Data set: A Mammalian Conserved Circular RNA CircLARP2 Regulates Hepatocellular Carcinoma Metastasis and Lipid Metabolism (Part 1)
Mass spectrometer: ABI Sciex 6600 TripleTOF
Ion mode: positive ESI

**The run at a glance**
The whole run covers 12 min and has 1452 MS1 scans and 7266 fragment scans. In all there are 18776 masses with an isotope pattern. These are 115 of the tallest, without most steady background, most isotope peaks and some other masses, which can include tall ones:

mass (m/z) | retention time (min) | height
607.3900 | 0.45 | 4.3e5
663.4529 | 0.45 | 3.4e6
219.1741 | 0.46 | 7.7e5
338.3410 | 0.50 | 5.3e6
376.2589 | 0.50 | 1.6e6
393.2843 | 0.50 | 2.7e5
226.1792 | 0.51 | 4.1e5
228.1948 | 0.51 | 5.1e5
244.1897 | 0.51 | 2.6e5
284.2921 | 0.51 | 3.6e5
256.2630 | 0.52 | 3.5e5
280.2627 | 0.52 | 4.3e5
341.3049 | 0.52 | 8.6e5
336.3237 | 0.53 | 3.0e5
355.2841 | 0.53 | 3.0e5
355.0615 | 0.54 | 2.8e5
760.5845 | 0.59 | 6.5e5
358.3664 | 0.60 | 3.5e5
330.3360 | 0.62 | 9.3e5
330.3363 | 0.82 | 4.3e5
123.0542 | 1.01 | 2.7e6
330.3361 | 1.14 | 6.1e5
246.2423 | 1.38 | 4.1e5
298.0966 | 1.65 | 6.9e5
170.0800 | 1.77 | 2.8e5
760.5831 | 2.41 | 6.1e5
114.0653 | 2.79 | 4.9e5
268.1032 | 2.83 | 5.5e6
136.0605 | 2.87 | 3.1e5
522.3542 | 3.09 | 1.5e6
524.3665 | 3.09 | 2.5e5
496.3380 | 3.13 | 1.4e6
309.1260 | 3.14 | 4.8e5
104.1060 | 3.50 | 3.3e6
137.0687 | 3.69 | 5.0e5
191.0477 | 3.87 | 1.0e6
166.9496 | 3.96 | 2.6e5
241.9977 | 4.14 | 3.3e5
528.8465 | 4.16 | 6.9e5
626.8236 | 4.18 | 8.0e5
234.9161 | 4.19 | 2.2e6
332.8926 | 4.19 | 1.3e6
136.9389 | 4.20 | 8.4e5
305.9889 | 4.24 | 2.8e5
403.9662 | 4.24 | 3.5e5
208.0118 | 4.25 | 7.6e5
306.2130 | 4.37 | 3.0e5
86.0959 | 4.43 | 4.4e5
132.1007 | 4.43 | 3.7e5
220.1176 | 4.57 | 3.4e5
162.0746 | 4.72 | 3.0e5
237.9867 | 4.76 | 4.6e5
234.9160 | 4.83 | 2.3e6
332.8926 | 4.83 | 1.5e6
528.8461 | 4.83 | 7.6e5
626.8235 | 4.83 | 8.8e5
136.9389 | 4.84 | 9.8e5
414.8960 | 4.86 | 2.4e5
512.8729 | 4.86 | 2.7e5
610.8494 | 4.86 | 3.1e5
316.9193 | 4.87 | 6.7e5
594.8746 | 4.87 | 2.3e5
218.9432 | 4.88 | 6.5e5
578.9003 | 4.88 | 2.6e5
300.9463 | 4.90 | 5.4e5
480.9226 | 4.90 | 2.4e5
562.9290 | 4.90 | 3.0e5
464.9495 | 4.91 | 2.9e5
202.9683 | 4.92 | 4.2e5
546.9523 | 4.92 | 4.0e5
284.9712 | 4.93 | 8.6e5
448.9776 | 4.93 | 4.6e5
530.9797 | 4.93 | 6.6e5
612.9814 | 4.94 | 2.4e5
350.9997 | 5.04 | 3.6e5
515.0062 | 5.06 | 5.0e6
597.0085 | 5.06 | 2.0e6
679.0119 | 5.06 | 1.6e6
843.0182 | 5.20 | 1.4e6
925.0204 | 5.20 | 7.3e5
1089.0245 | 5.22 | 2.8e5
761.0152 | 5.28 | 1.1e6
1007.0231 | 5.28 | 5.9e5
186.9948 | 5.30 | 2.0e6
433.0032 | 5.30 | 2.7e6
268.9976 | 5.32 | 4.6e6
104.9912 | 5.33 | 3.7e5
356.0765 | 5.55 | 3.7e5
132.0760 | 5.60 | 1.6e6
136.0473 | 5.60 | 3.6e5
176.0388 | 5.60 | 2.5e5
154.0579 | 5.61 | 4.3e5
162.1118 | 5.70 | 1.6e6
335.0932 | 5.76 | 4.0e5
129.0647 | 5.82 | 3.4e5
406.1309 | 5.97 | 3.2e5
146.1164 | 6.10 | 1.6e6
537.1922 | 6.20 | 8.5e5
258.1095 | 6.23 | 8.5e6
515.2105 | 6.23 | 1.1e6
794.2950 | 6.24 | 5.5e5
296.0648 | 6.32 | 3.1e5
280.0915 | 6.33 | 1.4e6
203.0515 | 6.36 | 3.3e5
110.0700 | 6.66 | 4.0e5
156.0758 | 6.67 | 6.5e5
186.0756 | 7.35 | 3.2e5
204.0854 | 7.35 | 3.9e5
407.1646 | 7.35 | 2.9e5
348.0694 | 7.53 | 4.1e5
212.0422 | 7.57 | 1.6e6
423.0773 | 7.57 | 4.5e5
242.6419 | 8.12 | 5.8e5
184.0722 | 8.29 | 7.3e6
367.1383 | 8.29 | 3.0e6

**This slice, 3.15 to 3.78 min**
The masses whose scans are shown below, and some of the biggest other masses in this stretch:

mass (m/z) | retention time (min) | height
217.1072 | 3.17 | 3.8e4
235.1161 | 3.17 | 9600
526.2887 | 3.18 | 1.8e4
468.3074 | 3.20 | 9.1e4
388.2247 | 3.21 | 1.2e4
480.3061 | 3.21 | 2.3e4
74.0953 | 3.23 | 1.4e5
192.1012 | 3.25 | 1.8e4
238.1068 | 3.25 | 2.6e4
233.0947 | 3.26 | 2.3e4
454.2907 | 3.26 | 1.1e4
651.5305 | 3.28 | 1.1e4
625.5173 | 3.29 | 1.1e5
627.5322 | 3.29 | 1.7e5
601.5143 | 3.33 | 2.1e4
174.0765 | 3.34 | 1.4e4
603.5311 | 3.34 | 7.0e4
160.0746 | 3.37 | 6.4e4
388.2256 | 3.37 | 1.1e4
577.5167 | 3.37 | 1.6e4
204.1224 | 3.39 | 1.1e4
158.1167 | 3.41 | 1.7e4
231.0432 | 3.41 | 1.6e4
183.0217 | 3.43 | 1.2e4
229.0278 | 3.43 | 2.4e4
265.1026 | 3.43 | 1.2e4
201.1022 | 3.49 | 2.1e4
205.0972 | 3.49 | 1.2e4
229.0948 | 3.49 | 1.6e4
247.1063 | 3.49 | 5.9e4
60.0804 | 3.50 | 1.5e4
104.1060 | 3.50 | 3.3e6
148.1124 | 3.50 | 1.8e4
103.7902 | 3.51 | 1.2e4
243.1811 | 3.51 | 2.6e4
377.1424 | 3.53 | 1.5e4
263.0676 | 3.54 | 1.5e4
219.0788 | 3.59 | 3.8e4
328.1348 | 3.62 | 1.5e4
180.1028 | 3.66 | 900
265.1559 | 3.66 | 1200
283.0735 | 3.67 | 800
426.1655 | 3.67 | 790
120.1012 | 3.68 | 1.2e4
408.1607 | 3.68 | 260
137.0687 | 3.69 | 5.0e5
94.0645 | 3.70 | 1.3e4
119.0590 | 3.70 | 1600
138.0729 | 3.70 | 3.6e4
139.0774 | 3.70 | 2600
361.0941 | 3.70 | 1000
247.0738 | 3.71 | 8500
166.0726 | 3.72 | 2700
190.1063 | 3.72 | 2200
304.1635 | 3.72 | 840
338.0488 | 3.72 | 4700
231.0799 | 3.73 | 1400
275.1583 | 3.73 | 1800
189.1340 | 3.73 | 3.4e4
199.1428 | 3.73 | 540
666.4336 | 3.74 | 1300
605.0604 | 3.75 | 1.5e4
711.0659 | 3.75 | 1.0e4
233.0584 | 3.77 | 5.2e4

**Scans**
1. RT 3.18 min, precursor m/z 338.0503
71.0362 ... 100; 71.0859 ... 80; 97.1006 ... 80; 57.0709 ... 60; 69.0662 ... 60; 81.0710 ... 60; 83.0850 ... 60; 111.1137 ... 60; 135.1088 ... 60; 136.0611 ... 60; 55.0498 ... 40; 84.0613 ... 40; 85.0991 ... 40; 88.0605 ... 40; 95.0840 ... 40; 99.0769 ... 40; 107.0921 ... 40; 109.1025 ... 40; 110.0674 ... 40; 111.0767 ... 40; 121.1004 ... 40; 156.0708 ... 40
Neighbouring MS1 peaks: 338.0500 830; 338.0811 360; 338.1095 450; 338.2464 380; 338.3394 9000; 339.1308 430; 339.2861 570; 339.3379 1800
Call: Low-mass fragments fit 109.1025 C8H13+, 97.1006 C7H13+, 83.0850 C6H11+, 81.0710 C6H9+, 71.0859 C5H11+, 57.0709 C4H9+. The spectrum may be mixed.

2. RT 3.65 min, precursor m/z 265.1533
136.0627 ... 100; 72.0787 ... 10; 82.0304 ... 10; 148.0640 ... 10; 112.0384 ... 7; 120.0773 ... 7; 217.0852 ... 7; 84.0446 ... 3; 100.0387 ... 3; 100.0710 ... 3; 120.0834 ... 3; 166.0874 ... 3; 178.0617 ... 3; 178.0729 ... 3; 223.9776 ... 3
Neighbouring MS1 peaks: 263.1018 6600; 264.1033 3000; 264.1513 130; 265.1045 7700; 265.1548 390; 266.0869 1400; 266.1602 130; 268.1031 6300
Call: Best ion formula, uncertain: C14H21N2O3+. A better scan would help confirm this. The spectrum may be mixed.
Annotated peaks: 112.0384 = C5H6NO2+

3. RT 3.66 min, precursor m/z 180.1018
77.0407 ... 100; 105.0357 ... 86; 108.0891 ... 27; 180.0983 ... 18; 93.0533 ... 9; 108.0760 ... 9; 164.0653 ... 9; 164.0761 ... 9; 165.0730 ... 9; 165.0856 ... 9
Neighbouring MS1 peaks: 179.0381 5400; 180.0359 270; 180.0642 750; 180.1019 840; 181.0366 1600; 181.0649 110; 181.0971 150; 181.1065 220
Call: Best ion formula, uncertain: C10H14NO2+. Some main peaks are unassigned, so the spectrum may be mixed. The spectrum may be mixed.

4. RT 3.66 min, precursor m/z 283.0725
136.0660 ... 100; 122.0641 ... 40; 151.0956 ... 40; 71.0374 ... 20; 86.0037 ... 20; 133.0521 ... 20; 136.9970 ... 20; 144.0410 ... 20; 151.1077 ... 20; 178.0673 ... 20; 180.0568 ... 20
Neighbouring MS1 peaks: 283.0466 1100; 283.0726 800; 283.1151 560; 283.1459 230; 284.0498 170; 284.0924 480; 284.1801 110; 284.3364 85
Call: Ranked ion formulas (unconfirmed): C12H15N2O4S+, score 0.22. The spectrum may be mixed.

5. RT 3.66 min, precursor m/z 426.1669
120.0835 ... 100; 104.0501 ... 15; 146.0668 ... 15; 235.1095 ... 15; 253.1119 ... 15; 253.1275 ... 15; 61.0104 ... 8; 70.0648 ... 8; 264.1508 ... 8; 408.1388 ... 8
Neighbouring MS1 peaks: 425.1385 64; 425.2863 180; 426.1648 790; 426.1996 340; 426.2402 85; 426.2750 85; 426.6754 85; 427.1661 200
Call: Likely formula C19H27N3O6S ([M+H]+, ion C19H28N3O6S+).
Annotated peaks: 61.0104 = C2H5S+ | 70.0648 = C4H8N+ | 104.0501 = C7H6N+ | 120.0835 = C5H14NS+ | 253.1119 = C10H21O5S+ | 253.1275 = C14H21O2S+
Possible structures for C19H27N3O6S [M+H]+ (probability): CSCCC(NC(C)=O)C(=O)NC(Cc1ccccc1)C(=O)NC(CO)C(=O)O (in silico) 23% | something else 77%

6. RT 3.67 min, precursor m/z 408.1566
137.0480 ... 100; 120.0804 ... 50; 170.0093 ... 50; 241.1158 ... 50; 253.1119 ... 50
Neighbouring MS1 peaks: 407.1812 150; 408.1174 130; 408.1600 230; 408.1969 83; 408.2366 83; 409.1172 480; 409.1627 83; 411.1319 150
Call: Best ion formula, uncertain: C19H26N3O5S+. Another ion of the same compound would help confirm this. The spectrum may be mixed.
Annotated peaks: 120.0804 = C8H10N+ | 170.0093 = C6H4NO5+ | 241.1158 = C11H17N2O4+ | 253.1119 = C10H21O5S+

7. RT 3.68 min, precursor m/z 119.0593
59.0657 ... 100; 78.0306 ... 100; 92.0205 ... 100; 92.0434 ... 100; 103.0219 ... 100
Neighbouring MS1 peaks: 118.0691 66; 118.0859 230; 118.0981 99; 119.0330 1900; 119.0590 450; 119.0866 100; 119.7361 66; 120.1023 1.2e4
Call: Best ion formula, uncertain: C7H7N2+. Another ion of the same compound would help confirm this. Some main peaks are unassigned, so the spectrum may be mixed. The spectrum may be mixed.

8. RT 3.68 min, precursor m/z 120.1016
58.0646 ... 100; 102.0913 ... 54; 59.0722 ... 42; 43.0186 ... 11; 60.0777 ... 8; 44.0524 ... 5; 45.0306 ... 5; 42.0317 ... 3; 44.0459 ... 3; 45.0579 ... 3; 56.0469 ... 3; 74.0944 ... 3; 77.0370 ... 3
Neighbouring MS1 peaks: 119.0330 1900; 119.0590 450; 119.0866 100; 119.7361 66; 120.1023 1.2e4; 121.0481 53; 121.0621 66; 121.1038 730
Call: Composition C5H14NO2+; not identified further.
Annotated peaks: 43.0186 = C2H3O+ | 58.0646 = C3H8N+ (C2H6O2 lost) | 102.0913 = C5H12NO+ (H2O lost)
Possible structures for C5H13NO2 [M+H]+ (probability): 1-hydroxy-2-(trimethylazaniumyl)ethanolate, C[N+](C)(C)CC([O-])O 27% | something else 73%

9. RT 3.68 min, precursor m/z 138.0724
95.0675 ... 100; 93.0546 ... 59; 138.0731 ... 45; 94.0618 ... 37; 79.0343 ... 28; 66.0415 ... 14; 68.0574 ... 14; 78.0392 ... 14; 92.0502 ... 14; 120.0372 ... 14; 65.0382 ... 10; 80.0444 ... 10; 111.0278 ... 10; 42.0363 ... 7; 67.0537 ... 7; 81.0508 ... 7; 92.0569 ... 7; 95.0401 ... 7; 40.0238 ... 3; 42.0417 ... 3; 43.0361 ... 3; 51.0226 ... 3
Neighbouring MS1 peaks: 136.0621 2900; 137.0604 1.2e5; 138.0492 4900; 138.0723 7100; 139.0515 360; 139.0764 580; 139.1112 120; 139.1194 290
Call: Mass differences fit HNCO to 95.0675. The spectrum may be mixed.

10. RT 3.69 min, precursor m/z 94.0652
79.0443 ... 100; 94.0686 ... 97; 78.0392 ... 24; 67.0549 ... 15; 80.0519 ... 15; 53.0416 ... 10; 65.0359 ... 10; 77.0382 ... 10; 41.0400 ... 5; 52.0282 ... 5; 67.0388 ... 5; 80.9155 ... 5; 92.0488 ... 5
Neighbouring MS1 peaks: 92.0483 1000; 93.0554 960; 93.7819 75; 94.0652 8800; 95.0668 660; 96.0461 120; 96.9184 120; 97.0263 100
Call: Mass differences fit HCN to 67.0549. Low-mass fragments fit 67.0549 C5H7+.

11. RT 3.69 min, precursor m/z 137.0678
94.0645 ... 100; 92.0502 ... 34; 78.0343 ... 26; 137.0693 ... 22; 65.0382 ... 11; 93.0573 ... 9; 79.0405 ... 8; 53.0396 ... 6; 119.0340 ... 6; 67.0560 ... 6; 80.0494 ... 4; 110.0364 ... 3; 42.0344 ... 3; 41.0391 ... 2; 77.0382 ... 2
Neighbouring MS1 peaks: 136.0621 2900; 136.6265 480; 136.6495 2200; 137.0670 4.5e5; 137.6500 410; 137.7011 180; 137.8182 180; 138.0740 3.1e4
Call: Composition C7H9N2O+; not identified further. Class: Pyridines and derivatives.
Annotated peaks: 53.0396 = C4H5+ (C3H4N2O lost) | 65.0382 = C5H5+ (C2H4N2O lost) | 78.0343 = C5H4N+ (C2H5NO lost) | 92.0502 = C6H6N+ (CH3NO lost) | 94.0645 = C6H8N+ (HNCO lost) | 137.0693 = precursor

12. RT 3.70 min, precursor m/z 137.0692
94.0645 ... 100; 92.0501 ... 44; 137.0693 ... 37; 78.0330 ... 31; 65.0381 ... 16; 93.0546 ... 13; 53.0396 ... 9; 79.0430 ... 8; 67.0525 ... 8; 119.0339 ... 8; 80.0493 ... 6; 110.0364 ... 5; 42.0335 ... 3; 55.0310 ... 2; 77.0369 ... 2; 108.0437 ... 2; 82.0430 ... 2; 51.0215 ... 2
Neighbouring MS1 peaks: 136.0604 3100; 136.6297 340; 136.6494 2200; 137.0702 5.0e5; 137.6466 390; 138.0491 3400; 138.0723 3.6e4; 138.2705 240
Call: Composition C7H9N2O+; not identified further.
Annotated peaks: 53.0396 = C4H5+ (C3H4N2O lost) | 65.0381 = C5H5+ (C2H4N2O lost) | 78.0330 = C5H4N+ (C2H5NO lost) | 80.0493 = C5H6N+ (C2H3NO lost) | 92.0501 = C6H6N+ (CH3NO lost) | 94.0645 = C6H8N+ (HNCO lost) | 137.0693 = precursor

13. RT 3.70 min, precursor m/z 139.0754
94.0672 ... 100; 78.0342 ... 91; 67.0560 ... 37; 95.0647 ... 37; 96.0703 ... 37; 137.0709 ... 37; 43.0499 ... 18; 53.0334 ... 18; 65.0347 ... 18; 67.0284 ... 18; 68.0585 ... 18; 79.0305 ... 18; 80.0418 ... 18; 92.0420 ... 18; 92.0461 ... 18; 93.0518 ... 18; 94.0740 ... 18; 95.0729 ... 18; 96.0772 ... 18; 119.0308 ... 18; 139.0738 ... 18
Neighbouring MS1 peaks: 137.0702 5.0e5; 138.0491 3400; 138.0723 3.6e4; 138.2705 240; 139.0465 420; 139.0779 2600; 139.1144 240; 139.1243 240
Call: Best ion formula, uncertain: C8H11O2+. Another ion of the same compound would help confirm this. Some main peaks are unassigned, so the spectrum may be mixed. The spectrum may be mixed.

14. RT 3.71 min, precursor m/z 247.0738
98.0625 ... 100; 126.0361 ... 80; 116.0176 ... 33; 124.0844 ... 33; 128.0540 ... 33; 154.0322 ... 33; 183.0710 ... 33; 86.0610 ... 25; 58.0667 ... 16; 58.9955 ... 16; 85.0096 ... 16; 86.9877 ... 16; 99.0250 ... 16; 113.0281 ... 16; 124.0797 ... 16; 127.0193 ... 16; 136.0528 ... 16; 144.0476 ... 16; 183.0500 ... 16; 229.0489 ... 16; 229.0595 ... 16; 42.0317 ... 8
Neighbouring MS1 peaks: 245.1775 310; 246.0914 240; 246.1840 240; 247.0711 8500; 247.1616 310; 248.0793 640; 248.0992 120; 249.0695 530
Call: Low-mass fragments fit 86.0610 C4H8NO+.

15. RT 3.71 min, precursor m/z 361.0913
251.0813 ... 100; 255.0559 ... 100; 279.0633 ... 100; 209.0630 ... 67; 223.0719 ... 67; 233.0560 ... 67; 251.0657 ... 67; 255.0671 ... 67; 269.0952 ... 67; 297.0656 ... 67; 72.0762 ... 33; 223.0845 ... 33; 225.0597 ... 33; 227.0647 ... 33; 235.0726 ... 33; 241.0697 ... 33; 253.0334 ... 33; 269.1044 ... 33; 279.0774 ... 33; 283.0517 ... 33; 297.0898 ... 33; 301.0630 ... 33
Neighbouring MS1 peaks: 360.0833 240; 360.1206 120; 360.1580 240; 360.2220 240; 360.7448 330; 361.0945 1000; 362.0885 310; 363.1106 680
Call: Best ion formula, uncertain: C18H17O8+. Another ion of the same compound would help confirm this. Some main peaks are unassigned, so the spectrum may be mixed.

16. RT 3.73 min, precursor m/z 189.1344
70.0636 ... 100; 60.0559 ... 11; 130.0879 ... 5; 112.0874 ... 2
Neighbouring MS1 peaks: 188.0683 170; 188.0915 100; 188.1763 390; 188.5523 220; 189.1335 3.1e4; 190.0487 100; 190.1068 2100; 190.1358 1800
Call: Likely formula C7H16N4O2 ([M+H]+, ion C7H17N4O2+).
Annotated peaks: 70.0636 = C4H8N+
Possible structures for C7H16N4O2 [M+H]+ (probability): Arginine methyl ester, COC(=O)C(N)CCCN=C(N)N 11% | something else 89%

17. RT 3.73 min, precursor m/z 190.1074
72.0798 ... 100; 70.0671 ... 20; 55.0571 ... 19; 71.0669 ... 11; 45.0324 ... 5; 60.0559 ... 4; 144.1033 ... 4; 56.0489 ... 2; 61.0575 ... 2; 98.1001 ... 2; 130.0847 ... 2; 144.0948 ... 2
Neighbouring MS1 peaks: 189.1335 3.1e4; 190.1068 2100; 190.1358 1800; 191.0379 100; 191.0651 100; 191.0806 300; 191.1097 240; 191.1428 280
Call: Composition C8H16NO4+; not identified further.
Annotated peaks: 45.0324 = C2H5O+ | 72.0798 = C4H10N+

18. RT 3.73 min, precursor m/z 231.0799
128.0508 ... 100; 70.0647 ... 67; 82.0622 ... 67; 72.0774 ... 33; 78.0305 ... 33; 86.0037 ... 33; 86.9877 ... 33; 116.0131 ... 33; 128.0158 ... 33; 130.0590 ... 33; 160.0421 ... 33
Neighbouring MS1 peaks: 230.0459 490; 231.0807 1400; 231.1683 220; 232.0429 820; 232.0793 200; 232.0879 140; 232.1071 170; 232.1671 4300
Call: Best ion formula, uncertain: C9H15N2O3S+. Another ion of the same compound would help confirm this.
Annotated peaks: 70.0647 = C4H8N+ | 128.0158 = C5H6NOS+ | 128.0508 = C9H6N+ | 160.0421 = C6H10NO2S+ (C3H5NO lost)

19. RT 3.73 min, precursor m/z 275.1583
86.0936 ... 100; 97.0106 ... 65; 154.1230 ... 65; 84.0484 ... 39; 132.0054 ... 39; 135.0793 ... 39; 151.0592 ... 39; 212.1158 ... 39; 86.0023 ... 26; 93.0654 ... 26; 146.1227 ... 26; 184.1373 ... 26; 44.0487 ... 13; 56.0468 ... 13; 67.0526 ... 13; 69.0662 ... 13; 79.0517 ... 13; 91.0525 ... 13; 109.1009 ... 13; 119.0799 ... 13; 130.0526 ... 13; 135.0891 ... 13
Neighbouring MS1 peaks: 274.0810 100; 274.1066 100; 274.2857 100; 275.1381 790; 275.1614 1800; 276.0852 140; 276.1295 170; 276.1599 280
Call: Best ion formula, uncertain: C12H23N2O5+. A better scan would help confirm this.

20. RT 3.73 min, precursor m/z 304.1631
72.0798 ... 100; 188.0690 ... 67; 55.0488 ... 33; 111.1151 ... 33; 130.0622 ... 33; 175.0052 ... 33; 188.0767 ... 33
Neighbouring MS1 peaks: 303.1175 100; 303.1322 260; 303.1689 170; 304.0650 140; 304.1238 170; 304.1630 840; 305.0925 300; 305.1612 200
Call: Tentatively Val-trp, CC(C)C(N)C(=O)NC(Cc1c[nH]c2ccccc12)C(=O)O or a related isomer (C16H21N3O3, [M+H]+).
Annotated peaks: 72.0798 = C4H10N+ | 188.0690 = C11H10NO2+
Possible structures for C16H21N3O3 [M+H]+ (probability): Val-trp, CC(C)C(N)C(=O)NC(Cc1c[nH]c2ccccc12)C(=O)O 12% | something else 88%

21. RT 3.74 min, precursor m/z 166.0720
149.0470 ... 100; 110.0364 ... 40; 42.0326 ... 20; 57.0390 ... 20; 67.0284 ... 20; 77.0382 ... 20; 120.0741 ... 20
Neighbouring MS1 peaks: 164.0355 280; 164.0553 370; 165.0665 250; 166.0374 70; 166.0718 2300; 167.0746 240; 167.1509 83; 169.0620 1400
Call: Likely formula C6H7N5O ([M+H]+, ion C6H8N5O+).
Annotated peaks: 42.0326 = C2H4N+ | 67.0284 = C3H3N2+ (C3H5N3O lost) | 149.0470 = C6H5N4O+ (NH3 lost)
Possible structures for C6H7N5O [M+H]+ (probability): O6-MeG, COc1nc(N)nc2nc[nH]c12 47% | 1-Methylguanine, Cn1c(N)nc2nc[nH]c2c1=O 14% | something else 39%

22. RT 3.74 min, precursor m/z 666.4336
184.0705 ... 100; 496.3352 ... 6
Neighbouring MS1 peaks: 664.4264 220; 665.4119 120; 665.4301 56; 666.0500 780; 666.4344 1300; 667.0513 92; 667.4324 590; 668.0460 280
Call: Composition C33H65NO10P+; not identified further. A better scan would help confirm this.

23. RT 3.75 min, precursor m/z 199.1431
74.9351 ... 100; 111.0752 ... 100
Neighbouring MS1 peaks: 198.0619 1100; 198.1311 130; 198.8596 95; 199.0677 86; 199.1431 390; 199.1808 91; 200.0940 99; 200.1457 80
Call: Composition C10H19N2O2+; not identified further. Another ion of the same compound would help confirm this. Some main peaks are unassigned, so the spectrum may be mixed. The spectrum may be mixed.

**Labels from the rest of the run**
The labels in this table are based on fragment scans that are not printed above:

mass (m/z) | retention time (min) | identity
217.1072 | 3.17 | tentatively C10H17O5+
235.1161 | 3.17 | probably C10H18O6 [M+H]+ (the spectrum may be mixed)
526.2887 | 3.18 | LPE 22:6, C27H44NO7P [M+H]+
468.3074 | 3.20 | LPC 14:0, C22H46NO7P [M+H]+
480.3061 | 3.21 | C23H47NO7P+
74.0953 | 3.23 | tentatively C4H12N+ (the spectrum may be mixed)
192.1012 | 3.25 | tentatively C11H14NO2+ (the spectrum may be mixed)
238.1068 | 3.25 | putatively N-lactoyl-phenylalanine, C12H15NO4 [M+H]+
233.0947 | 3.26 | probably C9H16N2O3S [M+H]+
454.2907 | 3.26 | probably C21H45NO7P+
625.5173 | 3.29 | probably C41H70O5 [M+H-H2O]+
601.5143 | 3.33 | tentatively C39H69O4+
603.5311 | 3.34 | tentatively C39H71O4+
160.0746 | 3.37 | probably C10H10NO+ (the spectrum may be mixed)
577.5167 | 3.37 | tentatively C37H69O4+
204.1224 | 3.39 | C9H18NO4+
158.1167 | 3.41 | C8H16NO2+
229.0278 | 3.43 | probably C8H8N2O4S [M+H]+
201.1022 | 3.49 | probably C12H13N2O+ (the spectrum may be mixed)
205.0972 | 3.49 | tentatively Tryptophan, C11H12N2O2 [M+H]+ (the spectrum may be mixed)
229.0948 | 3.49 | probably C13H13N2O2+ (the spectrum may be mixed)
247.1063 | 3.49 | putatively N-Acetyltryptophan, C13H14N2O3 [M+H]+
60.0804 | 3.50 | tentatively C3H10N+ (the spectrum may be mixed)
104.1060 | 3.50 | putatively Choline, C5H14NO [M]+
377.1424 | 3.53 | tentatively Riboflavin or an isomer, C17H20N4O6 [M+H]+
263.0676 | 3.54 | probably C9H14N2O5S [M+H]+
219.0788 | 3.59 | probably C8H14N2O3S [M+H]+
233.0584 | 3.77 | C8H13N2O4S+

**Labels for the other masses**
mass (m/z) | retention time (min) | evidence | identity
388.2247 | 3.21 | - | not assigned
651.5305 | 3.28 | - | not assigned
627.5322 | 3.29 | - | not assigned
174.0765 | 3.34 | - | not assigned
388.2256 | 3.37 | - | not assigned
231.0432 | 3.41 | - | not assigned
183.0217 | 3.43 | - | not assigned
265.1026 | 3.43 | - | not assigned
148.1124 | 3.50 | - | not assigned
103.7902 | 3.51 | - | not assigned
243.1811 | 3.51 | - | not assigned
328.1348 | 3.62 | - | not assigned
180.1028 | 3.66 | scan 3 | tentatively C10H14NO2+ (the spectrum may be mixed)
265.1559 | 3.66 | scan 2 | tentatively C14H21N2O3+ (the spectrum may be mixed)
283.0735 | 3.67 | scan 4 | not assigned
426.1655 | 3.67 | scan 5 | probably C19H27N3O6S [M+H]+
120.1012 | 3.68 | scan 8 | C5H14NO2+
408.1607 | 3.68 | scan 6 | tentatively C19H26N3O5S+ (the spectrum may be mixed)
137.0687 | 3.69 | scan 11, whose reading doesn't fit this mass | not assigned
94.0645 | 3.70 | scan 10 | not assigned
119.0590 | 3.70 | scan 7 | tentatively C7H7N2+ (the spectrum may be mixed)
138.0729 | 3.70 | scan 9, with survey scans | probably an isotope peak of 137.0687
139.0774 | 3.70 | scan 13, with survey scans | probably an isotope peak of 137.0687, and not the ion that its scan alone suggests
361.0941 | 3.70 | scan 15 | tentatively C18H17O8+ (the spectrum may be mixed)
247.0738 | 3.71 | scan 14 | not assigned
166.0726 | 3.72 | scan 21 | probably C6H7N5O [M+H]+
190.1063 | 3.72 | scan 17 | C8H16NO4+
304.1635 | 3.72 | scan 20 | tentatively Val-trp or an isomer, C16H21N3O3 [M+H]+
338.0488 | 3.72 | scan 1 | not assigned
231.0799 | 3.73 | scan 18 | tentatively C9H15N2O3S+
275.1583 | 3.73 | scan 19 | tentatively C12H23N2O5+
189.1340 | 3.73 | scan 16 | probably C7H16N4O2 [M+H]+
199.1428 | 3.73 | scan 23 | probably C10H19N2O2+ (the spectrum may be mixed)
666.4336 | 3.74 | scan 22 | probably C33H65NO10P+
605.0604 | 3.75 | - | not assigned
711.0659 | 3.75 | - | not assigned